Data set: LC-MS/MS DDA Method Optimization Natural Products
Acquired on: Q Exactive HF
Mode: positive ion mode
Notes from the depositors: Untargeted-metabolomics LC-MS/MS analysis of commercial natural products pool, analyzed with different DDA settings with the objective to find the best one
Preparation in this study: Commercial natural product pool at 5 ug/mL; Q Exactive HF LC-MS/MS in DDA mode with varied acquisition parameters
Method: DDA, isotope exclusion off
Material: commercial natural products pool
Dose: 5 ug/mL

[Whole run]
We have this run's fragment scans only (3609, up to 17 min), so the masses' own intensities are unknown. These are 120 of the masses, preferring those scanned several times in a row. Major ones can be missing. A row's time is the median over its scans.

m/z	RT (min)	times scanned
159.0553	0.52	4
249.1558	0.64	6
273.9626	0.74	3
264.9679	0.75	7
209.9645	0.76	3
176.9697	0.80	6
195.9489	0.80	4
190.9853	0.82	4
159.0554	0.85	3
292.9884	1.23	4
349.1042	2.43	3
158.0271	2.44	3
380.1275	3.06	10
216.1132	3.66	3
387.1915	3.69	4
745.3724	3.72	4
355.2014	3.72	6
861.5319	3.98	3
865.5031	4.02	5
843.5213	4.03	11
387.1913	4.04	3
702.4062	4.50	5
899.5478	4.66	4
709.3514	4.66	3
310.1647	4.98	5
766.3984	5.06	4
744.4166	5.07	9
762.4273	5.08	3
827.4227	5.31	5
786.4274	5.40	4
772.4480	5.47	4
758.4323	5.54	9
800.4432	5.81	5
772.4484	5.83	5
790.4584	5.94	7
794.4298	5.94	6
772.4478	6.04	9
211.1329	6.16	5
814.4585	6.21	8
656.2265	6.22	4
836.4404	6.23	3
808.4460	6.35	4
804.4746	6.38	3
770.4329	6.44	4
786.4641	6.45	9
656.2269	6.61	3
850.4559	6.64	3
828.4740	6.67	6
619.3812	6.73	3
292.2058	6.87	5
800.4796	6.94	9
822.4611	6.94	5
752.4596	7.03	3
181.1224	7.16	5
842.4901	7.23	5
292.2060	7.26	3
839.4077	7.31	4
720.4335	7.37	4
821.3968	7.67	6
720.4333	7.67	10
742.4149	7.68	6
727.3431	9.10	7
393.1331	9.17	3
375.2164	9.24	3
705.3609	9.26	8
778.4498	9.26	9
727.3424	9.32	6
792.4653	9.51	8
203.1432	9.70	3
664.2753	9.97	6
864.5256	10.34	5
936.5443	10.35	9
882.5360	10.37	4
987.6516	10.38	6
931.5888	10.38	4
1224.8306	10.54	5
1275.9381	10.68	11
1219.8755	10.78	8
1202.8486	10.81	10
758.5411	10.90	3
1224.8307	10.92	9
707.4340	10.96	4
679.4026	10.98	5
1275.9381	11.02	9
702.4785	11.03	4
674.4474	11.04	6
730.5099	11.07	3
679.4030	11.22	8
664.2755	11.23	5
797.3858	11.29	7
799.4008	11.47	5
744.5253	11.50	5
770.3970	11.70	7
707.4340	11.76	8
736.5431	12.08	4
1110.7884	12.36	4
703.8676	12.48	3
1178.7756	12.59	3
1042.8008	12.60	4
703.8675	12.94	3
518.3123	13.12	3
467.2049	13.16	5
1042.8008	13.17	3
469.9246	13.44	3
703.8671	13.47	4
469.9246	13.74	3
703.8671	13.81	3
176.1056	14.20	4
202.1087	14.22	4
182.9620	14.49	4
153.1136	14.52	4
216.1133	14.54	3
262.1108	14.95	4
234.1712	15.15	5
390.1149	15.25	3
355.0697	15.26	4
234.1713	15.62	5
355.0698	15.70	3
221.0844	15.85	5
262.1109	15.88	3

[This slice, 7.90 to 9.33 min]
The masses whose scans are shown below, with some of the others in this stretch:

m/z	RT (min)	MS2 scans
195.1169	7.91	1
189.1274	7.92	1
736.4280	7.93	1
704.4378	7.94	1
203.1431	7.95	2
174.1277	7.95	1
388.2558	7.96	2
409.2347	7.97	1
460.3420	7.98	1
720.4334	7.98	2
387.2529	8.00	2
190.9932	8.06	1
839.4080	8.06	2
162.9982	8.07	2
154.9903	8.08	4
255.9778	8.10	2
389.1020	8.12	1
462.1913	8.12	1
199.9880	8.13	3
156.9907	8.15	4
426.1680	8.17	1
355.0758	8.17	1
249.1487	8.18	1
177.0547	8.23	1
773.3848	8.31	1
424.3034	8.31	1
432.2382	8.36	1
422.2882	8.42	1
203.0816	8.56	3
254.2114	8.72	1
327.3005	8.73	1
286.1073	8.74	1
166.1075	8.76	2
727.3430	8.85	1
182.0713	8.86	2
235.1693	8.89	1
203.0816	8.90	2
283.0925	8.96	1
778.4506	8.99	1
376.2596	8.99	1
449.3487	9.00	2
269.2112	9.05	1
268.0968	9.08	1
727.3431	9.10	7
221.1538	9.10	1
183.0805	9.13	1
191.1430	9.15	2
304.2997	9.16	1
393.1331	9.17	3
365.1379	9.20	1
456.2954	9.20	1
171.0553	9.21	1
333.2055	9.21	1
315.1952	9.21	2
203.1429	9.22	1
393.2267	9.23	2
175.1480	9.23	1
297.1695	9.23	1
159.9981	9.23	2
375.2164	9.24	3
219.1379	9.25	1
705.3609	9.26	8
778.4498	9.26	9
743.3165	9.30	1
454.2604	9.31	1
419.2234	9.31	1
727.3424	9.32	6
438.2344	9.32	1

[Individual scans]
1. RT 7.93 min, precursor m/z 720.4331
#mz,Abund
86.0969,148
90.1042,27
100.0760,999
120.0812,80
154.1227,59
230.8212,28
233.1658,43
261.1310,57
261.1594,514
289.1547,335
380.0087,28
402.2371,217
Likely Carfilzomib, CC(C)CC(NC(=O)C(CCc1ccccc1)NC(=O)CN1CCOCC1)C(=O)NC(Cc1ccccc1)C(=O)NC(CC(C)C)C(=O)C1(C)CO1 or a close isomer (C40H57N5O7, [M+H]+). Estimated probability 0.80.
Peak formulas, by exact mass: 86.0969 = C5H12N+ | 100.0760 = C5H10NO+ | 120.0812 = C8H10N+ | 154.1227 = C9H16NO+ | 233.1658 = C14H21N2O+ | 261.1594 = C15H21N2O2+ | 289.1547 = C16H21N2O3+ | 402.2371 = C19H34N2O7+•

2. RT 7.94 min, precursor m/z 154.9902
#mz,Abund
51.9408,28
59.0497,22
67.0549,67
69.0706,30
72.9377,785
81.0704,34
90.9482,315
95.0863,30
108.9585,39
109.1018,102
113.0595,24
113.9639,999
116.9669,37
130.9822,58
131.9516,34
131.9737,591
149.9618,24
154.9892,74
Likely inorganic or metal-containing ion. Estimated probability 0.80.

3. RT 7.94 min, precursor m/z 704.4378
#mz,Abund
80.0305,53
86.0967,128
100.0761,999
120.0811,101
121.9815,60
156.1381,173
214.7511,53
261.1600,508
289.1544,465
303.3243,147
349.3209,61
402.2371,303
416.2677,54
C40H58N5O6+; most likely C40H57N5O6 as [M+H]+. No structure assigned. Estimated probability 0.95. Likely class: Polypeptides.
Possible structures (probability): C=C(C)C(=O)C(CC(C)C)NC(=O)C(Cc1ccccc1)NC(=O)C(CC(C)C)NC(=O)C(CCc1ccccc1)NC(=O)CN1CCOCC1 as [M+H]+, p=0.46 | CC(C)CC(NC(=O)C(CCc1ccccc1)NC(=O)CN1CCOCC1)C(=O)NC(Cc1ccccc1)C(=O)NC(CC(C)C)C(=O)C(C)(C)O as [M+H-H2O]+, p=0.14 | other, p=0.40
Peak formulas, by exact mass: 86.0967 = C5H12N+ | 100.0761 = C5H10NO+ | 120.0811 = C8H10N+ | 156.1381 = C9H18NO+ | 261.1600 = C15H21N2O2+ | 289.1544 = C16H21N2O3+ | 349.3209 = C22H41N2O+

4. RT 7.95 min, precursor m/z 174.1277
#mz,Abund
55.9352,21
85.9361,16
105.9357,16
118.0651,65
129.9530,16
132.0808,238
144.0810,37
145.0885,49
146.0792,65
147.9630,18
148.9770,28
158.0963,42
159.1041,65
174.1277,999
[M+H]+ of C12H15N, probably 2,2,4-Trimethyl-1,2-dihydroquinoline, CC1=CC(C)(C)Nc2ccccc21. Estimated probability 0.90. Likely class: Quinolines and derivatives.
Possible structures for C12H15N [M+H]+ (probability): 2,2,4-Trimethyl-1,2-dihydroquinoline, CC1=CC(C)(C)Nc2ccccc21, p=0.90 | other, p=0.10
Peak formulas, by exact mass: 118.0651 = C8H8N+ loss of C4H8 | 132.0808 = C9H10N+ loss of C3H6 | 144.0810 = C10H10N+ loss of C2H6 | 145.0885 = C10H11N+• | 158.0963 = C11H12N+ loss of CH4 | 159.1041 = C11H13N+• | 174.1277 = C12H16N+ precursor

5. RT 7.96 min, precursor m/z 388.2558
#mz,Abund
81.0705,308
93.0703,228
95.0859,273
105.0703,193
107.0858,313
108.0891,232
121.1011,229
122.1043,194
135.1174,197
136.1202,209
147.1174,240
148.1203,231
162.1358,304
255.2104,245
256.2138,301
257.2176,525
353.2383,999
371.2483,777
Ion formula C24H35O4+; adduct and structure open. The selected precursor is its M+1 isotope peak.

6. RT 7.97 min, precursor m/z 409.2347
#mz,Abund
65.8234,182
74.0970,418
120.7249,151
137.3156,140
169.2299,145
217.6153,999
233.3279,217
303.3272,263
Ion formula C24H34NaO4+; adduct and structure open. Another ion of the same compound would help confirm this. Some main peaks are unassigned, so the spectrum may be mixed.

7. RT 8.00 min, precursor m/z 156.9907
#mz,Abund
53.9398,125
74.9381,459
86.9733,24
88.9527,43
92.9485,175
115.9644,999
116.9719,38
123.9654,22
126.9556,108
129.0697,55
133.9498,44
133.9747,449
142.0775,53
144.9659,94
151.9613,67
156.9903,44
Likely inorganic or metal-containing ion. Estimated probability 0.80.

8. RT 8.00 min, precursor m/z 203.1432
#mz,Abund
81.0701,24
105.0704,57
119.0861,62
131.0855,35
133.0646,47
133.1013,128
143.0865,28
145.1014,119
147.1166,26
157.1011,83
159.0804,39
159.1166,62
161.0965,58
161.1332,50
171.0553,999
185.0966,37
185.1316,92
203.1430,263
Ion formula C14H19O+; adduct and structure open.

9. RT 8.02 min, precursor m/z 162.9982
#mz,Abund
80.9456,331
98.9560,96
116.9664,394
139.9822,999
Likely inorganic or metal-containing ion. Estimated probability 0.80.

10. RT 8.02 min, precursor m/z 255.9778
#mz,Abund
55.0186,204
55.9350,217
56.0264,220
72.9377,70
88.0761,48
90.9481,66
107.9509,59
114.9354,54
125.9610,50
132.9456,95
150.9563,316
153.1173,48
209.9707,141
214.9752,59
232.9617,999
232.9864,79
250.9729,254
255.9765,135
Likely inorganic or metal-containing ion. Estimated probability 0.80.

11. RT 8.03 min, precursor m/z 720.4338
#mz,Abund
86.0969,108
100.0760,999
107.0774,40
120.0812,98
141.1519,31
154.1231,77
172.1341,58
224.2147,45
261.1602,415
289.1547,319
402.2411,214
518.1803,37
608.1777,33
Likely Carfilzomib, CC(C)CC(NC(=O)C(CCc1ccccc1)NC(=O)CN1CCOCC1)C(=O)NC(Cc1ccccc1)C(=O)NC(CC(C)C)C(=O)C1(C)CO1 or a close isomer (C40H57N5O7, [M+H]+). Estimated probability 0.80. Likely class: Polypeptides.
Peak formulas, by exact mass: 86.0969 = C5H12N+ | 100.0760 = C5H10NO+ | 120.0812 = C8H10N+ | 154.1231 = C9H16NO+ | 172.1341 = C9H18NO2+ | 261.1602 = C15H21N2O2+ | 289.1547 = C16H21N2O3+

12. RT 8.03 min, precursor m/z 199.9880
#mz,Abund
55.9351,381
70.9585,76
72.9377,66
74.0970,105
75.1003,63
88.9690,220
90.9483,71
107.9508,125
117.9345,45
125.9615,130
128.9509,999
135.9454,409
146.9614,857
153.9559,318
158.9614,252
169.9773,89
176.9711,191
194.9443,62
Likely inorganic or metal-containing ion. Estimated probability 0.80.

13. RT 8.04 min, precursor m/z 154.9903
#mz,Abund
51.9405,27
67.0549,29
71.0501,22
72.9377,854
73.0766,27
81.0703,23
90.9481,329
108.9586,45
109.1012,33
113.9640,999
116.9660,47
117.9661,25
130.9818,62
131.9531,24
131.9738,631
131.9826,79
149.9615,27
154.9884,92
Likely inorganic or metal-containing ion. Estimated probability 0.80.

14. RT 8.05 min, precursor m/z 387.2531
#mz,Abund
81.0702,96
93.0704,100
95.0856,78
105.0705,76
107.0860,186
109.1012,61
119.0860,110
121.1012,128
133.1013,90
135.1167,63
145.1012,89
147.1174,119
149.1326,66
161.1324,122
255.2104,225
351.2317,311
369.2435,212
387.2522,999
Level 3: C24H34O4 | [M+H]+ | Bufalin or isomer | CC12CCC(O)CC1CCC1C2CCC2(C)C(c3ccc(=O)oc3)CCC12O. (Steroids and steroid derivatives).
Peak formulas, by exact mass: 81.0702 = C6H9+ | 93.0704 = C7H9+ | 95.0856 = C7H11+ | 105.0705 = C8H9+ | 107.0860 = C8H11+ | 109.1012 = C8H13+ | 119.0860 = C9H11+ | 121.1012 = C9H13+ | 133.1013 = C10H13+ | 135.1167 = C10H15+ | 145.1012 = C11H13+ | 147.1174 = C11H15+ | 149.1326 = C11H17+ | 161.1324 = C12H17+ | 255.2104 = C19H27+ | 351.2317 = C24H31O2+ loss of 2 H2O | 369.2435 = C24H33O3+ loss of H2O | 387.2522 = C24H35O4+ precursor

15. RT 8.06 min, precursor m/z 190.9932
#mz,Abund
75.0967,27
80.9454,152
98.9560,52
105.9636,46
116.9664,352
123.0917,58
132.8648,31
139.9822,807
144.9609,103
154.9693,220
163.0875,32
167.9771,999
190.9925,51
Likely inorganic or metal-containing ion. Estimated probability 0.80.

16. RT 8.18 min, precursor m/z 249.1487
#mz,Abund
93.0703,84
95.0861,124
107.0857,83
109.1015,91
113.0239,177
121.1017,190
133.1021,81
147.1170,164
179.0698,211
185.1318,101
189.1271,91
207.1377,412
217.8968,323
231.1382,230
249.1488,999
Ion formula C15H21O3+; adduct and structure open. Estimated probability 1.00.
Peak formulas, by exact mass: 93.0703 = C7H9+ | 95.0861 = C7H11+ | 107.0857 = C8H11+ | 109.1015 = C8H13+ | 113.0239 = C5H5O3+ | 121.1017 = C9H13+ | 133.1021 = C10H13+ | 147.1170 = C11H15+ | 179.0698 = C10H11O3+ loss of C5H10 | 185.1318 = C14H17+ loss of CH2O2 + H2O | 189.1271 = C13H17O+ loss of C2H4O2 | 207.1377 = C13H19O2+ loss of C2H2O | 231.1382 = C15H19O2+ loss of H2O | 249.1488 = C15H21O3+ precursor

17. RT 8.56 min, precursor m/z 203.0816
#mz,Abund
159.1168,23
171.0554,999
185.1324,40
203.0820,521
Ion formula C11H11N2O2+; adduct and structure open. Estimated probability 0.99.
Peak formulas, by exact mass: 171.0554 = C10H7N2O+ loss of CH4O | 203.0820 = C11H11N2O2+ precursor

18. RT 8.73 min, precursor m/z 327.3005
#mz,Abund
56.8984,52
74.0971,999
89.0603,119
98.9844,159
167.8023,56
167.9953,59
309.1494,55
Ion formula C19H39N2O2+; adduct and structure open. Estimated probability 0.99.
Possible structures for C19H38N2O2 [M+H]+ (probability): N,N,N',N'-tetraethylundecanediamide, CCN(CC)C(=O)CCCCCCCCCC(=O)N(CC)CC, p=0.16 | other, p=0.84
Peak formulas, by exact mass: 74.0971 = C4H12N+

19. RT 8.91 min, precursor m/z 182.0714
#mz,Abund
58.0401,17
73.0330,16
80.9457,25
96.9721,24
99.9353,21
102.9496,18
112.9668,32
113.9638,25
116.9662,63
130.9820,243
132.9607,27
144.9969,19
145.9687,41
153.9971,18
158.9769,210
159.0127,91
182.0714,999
Likely inorganic or metal-containing ion. Estimated probability 0.80.

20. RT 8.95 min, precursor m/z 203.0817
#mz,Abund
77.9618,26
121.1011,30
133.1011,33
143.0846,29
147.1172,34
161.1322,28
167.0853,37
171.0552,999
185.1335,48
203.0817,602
Best ion formula, uncertain: C11H11N2O2+. This spectrum alone may not be enough to confirm it. Estimated probability 0.83.
Peak formulas, by exact mass: 171.0552 = C10H7N2O+ loss of CH4O | 203.0817 = C11H11N2O2+ precursor

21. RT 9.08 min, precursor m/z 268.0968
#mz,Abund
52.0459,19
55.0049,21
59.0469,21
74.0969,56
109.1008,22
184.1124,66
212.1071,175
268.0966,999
Best ion formula, uncertain: C16H14NO3+. Estimated probability 0.83. Likely class: Coumarins and derivatives.
Peak formulas, by exact mass: 184.1124 = C13H14N+ loss of C3O3 | 212.1071 = C14H14NO+ loss of C2O2 | 268.0966 = C16H14NO3+ precursor

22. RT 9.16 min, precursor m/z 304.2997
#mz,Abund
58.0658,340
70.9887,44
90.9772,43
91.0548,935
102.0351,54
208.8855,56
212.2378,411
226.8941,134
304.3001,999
Benzododecinium, CCCCCCCCCCCC[N+](C)(C)Cc1ccccc1 or a close isomer (C21H38N, [M]+). Estimated probability 0.96. Likely class: Benzene and substituted derivatives.
Peak formulas, by exact mass: 58.0658 = C3H8N+ | 91.0548 = C7H7+ | 212.2378 = C14H30N+ loss of C7H8 | 304.3001 = C21H38N+ precursor

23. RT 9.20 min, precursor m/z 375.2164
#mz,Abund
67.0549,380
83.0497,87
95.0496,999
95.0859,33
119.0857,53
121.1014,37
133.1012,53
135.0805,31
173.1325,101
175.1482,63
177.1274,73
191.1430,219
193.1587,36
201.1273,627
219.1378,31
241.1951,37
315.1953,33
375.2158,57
Ion formula C22H31O5+; adduct and structure open. Estimated probability 1.00. Likely class: Prenol lipids.
Peak formulas, by exact mass: 67.0549 = C5H7+ | 83.0497 = C5H7O+ | 95.0496 = C6H7O+ | 119.0857 = C9H11+ | 133.1012 = C10H13+ | 173.1325 = C13H17+ | 175.1482 = C13H19+ | 177.1274 = C12H17O+ | 191.1430 = C13H19O+ | 201.1273 = C14H17O+ | 375.2158 = C22H31O5+ precursor

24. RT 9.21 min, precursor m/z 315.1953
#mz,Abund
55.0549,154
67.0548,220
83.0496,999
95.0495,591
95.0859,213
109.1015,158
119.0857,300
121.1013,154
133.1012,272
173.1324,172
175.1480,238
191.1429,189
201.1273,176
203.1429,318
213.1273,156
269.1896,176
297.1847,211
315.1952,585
Ion formula C20H27O3+; adduct and structure open. Estimated probability 0.99.
Peak formulas, by exact mass: 55.0549 = C4H7+ | 67.0548 = C5H7+ | 83.0496 = C5H7O+ | 95.0495 = C6H7O+ | 95.0859 = C7H11+ | 109.1015 = C8H13+ | 119.0857 = C9H11+ | 121.1013 = C9H13+ | 133.1012 = C10H13+ | 173.1324 = C13H17+ | 175.1480 = C13H19+ | 191.1429 = C13H19O+ | 201.1273 = C14H17O+ | 203.1429 = C14H19O+ | 213.1273 = C15H17O+ | 269.1896 = C19H25O+ loss of CH2O2 | 297.1847 = C20H25O2+ loss of H2O | 315.1952 = C20H27O3+ precursor

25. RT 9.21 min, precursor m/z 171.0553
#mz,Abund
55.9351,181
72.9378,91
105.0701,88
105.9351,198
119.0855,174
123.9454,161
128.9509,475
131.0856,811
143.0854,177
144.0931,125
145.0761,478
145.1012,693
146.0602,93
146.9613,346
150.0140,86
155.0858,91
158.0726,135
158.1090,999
Best ion formula, uncertain: C10H7N2O+. Possibly formed in the source. Some main peaks are unassigned, so the spectrum may be mixed.

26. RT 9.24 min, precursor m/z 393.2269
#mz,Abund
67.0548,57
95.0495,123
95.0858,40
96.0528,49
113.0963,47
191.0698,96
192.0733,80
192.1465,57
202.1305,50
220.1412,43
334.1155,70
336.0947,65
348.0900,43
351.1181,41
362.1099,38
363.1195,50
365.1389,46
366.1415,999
C22H33O6+; most likely C22H32O6 as [M+H]+. No structure assigned. Some main peaks are unassigned, so the spectrum may be mixed.

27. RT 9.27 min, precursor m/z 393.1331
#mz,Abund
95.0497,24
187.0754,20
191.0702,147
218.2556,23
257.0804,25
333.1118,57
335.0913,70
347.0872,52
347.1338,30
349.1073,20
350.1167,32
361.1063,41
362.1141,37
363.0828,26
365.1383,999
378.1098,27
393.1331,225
Ion formula C23H21O6+; adduct and structure open. Estimated probability 1.00. Likely class: Isoflavonoids.
Peak formulas, by exact mass: 191.0702 = C11H11O3+ | 333.1118 = C21H17O4+ loss of C2H4O2 | 335.0913 = C20H15O5+ loss of C3H6O | 365.1383 = C22H21O5+ loss of CO | 393.1331 = C23H21O6+ precursor

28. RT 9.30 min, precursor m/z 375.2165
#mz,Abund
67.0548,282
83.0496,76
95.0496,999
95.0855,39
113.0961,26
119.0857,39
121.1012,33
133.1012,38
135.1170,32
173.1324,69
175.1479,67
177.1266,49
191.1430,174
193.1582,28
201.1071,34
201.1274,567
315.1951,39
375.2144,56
Ion formula C22H31O5+; adduct and structure open. Estimated probability 1.00. Likely class: Prenol lipids.
Peak formulas, by exact mass: 67.0548 = C5H7+ | 83.0496 = C5H7O+ | 95.0496 = C6H7O+ | 173.1324 = C13H17+ | 175.1479 = C13H19+ | 177.1266 = C12H17O+ | 191.1430 = C13H19O+ | 201.1274 = C14H17O+ | 375.2144 = C22H31O5+ precursor

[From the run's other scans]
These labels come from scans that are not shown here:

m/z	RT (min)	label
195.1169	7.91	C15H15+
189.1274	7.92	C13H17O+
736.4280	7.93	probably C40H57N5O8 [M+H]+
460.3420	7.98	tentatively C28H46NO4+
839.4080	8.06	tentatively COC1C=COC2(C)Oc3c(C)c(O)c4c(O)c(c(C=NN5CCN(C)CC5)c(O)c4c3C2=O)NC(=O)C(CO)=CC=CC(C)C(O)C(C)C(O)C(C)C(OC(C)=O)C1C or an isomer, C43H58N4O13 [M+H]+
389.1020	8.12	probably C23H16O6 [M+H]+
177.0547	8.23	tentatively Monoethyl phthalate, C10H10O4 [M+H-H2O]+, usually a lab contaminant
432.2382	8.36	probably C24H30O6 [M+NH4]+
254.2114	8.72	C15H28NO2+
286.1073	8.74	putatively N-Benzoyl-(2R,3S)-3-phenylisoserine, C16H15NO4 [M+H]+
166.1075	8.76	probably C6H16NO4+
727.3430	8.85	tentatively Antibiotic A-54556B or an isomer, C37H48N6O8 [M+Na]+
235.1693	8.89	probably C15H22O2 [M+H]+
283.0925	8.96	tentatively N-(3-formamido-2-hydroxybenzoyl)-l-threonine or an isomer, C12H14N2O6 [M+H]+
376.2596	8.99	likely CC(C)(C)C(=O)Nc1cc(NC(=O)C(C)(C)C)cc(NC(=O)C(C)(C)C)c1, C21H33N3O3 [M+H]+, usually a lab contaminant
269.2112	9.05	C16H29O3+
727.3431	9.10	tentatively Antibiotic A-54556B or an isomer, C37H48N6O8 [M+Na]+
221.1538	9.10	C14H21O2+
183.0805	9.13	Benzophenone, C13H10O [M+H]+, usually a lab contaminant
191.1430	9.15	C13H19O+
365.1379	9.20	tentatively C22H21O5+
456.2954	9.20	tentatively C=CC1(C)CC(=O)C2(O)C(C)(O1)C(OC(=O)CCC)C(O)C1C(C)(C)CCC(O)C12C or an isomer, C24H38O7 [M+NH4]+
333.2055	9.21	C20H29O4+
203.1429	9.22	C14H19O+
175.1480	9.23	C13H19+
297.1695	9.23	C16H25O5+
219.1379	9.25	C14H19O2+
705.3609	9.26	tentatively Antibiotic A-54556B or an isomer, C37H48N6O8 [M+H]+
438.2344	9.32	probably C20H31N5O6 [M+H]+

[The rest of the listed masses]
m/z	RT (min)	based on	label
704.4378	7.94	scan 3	probably C40H57N5O6 [M+H]+
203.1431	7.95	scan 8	probably C14H19O+
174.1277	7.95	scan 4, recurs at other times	likely 2,2,4-Trimethyl-1,2-dihydroquinoline, C12H15N [M+H]+, usually a lab contaminant (perhaps background, or a peak's tail)
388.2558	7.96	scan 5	perhaps an isotope peak of C24H35O4+
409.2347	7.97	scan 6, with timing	probably [M+Na]+ of the molecule that gives 387.2529 (tentatively Bufalin or an isomer)
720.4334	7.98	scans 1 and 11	likely Carfilzomib or an isomer, C40H57N5O7 [M+H]+
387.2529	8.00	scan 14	tentatively Bufalin or an isomer, C24H34O4 [M+H]+
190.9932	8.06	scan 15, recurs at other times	probably an inorganic or metal-containing ion (perhaps background, or a peak's tail)
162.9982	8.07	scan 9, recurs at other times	probably an inorganic or metal-containing ion (perhaps background, or a peak's tail)
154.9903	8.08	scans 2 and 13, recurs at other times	probably an inorganic or metal-containing ion (perhaps background, or a peak's tail)
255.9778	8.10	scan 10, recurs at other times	probably an inorganic or metal-containing ion (perhaps background, or a peak's tail)
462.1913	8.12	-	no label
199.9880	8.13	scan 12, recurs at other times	probably an inorganic or metal-containing ion (perhaps background, or a peak's tail)
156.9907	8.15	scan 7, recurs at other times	probably an inorganic or metal-containing ion (perhaps background, or a peak's tail)
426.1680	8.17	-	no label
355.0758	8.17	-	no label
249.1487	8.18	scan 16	C15H21O3+
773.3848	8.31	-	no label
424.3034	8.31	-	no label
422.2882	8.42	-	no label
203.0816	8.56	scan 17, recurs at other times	C11H11N2O2+ (perhaps background, or a peak's tail)
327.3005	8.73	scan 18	C19H39N2O2+
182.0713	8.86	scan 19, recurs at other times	probably an inorganic or metal-containing ion (perhaps background, or a peak's tail)
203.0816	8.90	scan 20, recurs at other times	tentatively C11H11N2O2+ (perhaps background, or a peak's tail)
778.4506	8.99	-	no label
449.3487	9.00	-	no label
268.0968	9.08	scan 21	tentatively C16H14NO3+
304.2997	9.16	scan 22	Benzododecinium or an isomer, C21H38N [M]+, usually a lab contaminant
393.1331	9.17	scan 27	C23H21O6+
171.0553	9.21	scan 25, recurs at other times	tentatively C10H7N2O+ (the spectrum may be mixed) (perhaps background, or a peak's tail)
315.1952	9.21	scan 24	C20H27O3+
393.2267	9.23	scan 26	probably C22H32O6 [M+H]+ (the spectrum may be mixed)
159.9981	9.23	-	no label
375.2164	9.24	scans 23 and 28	C22H31O5+
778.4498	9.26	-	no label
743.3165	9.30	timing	probably [M+K]+ of the molecule that gives 705.3609 (tentatively Antibiotic A-54556B or an isomer)
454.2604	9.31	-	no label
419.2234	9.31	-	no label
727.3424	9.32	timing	probably [M+Na]+ of the molecule that gives 705.3609 (tentatively Antibiotic A-54556B or an isomer)

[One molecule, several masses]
- At 8.00 min, 2 masses probably come from one molecule, tentatively Bufalin or an isomer (C24H34O4): 387.2529 [M+H]+ and 409.2347 [M+Na]+.
- At 9.26 min, 3 masses probably come from one molecule, tentatively Antibiotic A-54556B or an isomer (C37H48N6O8): 705.3609 [M+H]+, 727.3424 [M+Na]+ and 743.3165 [M+K]+.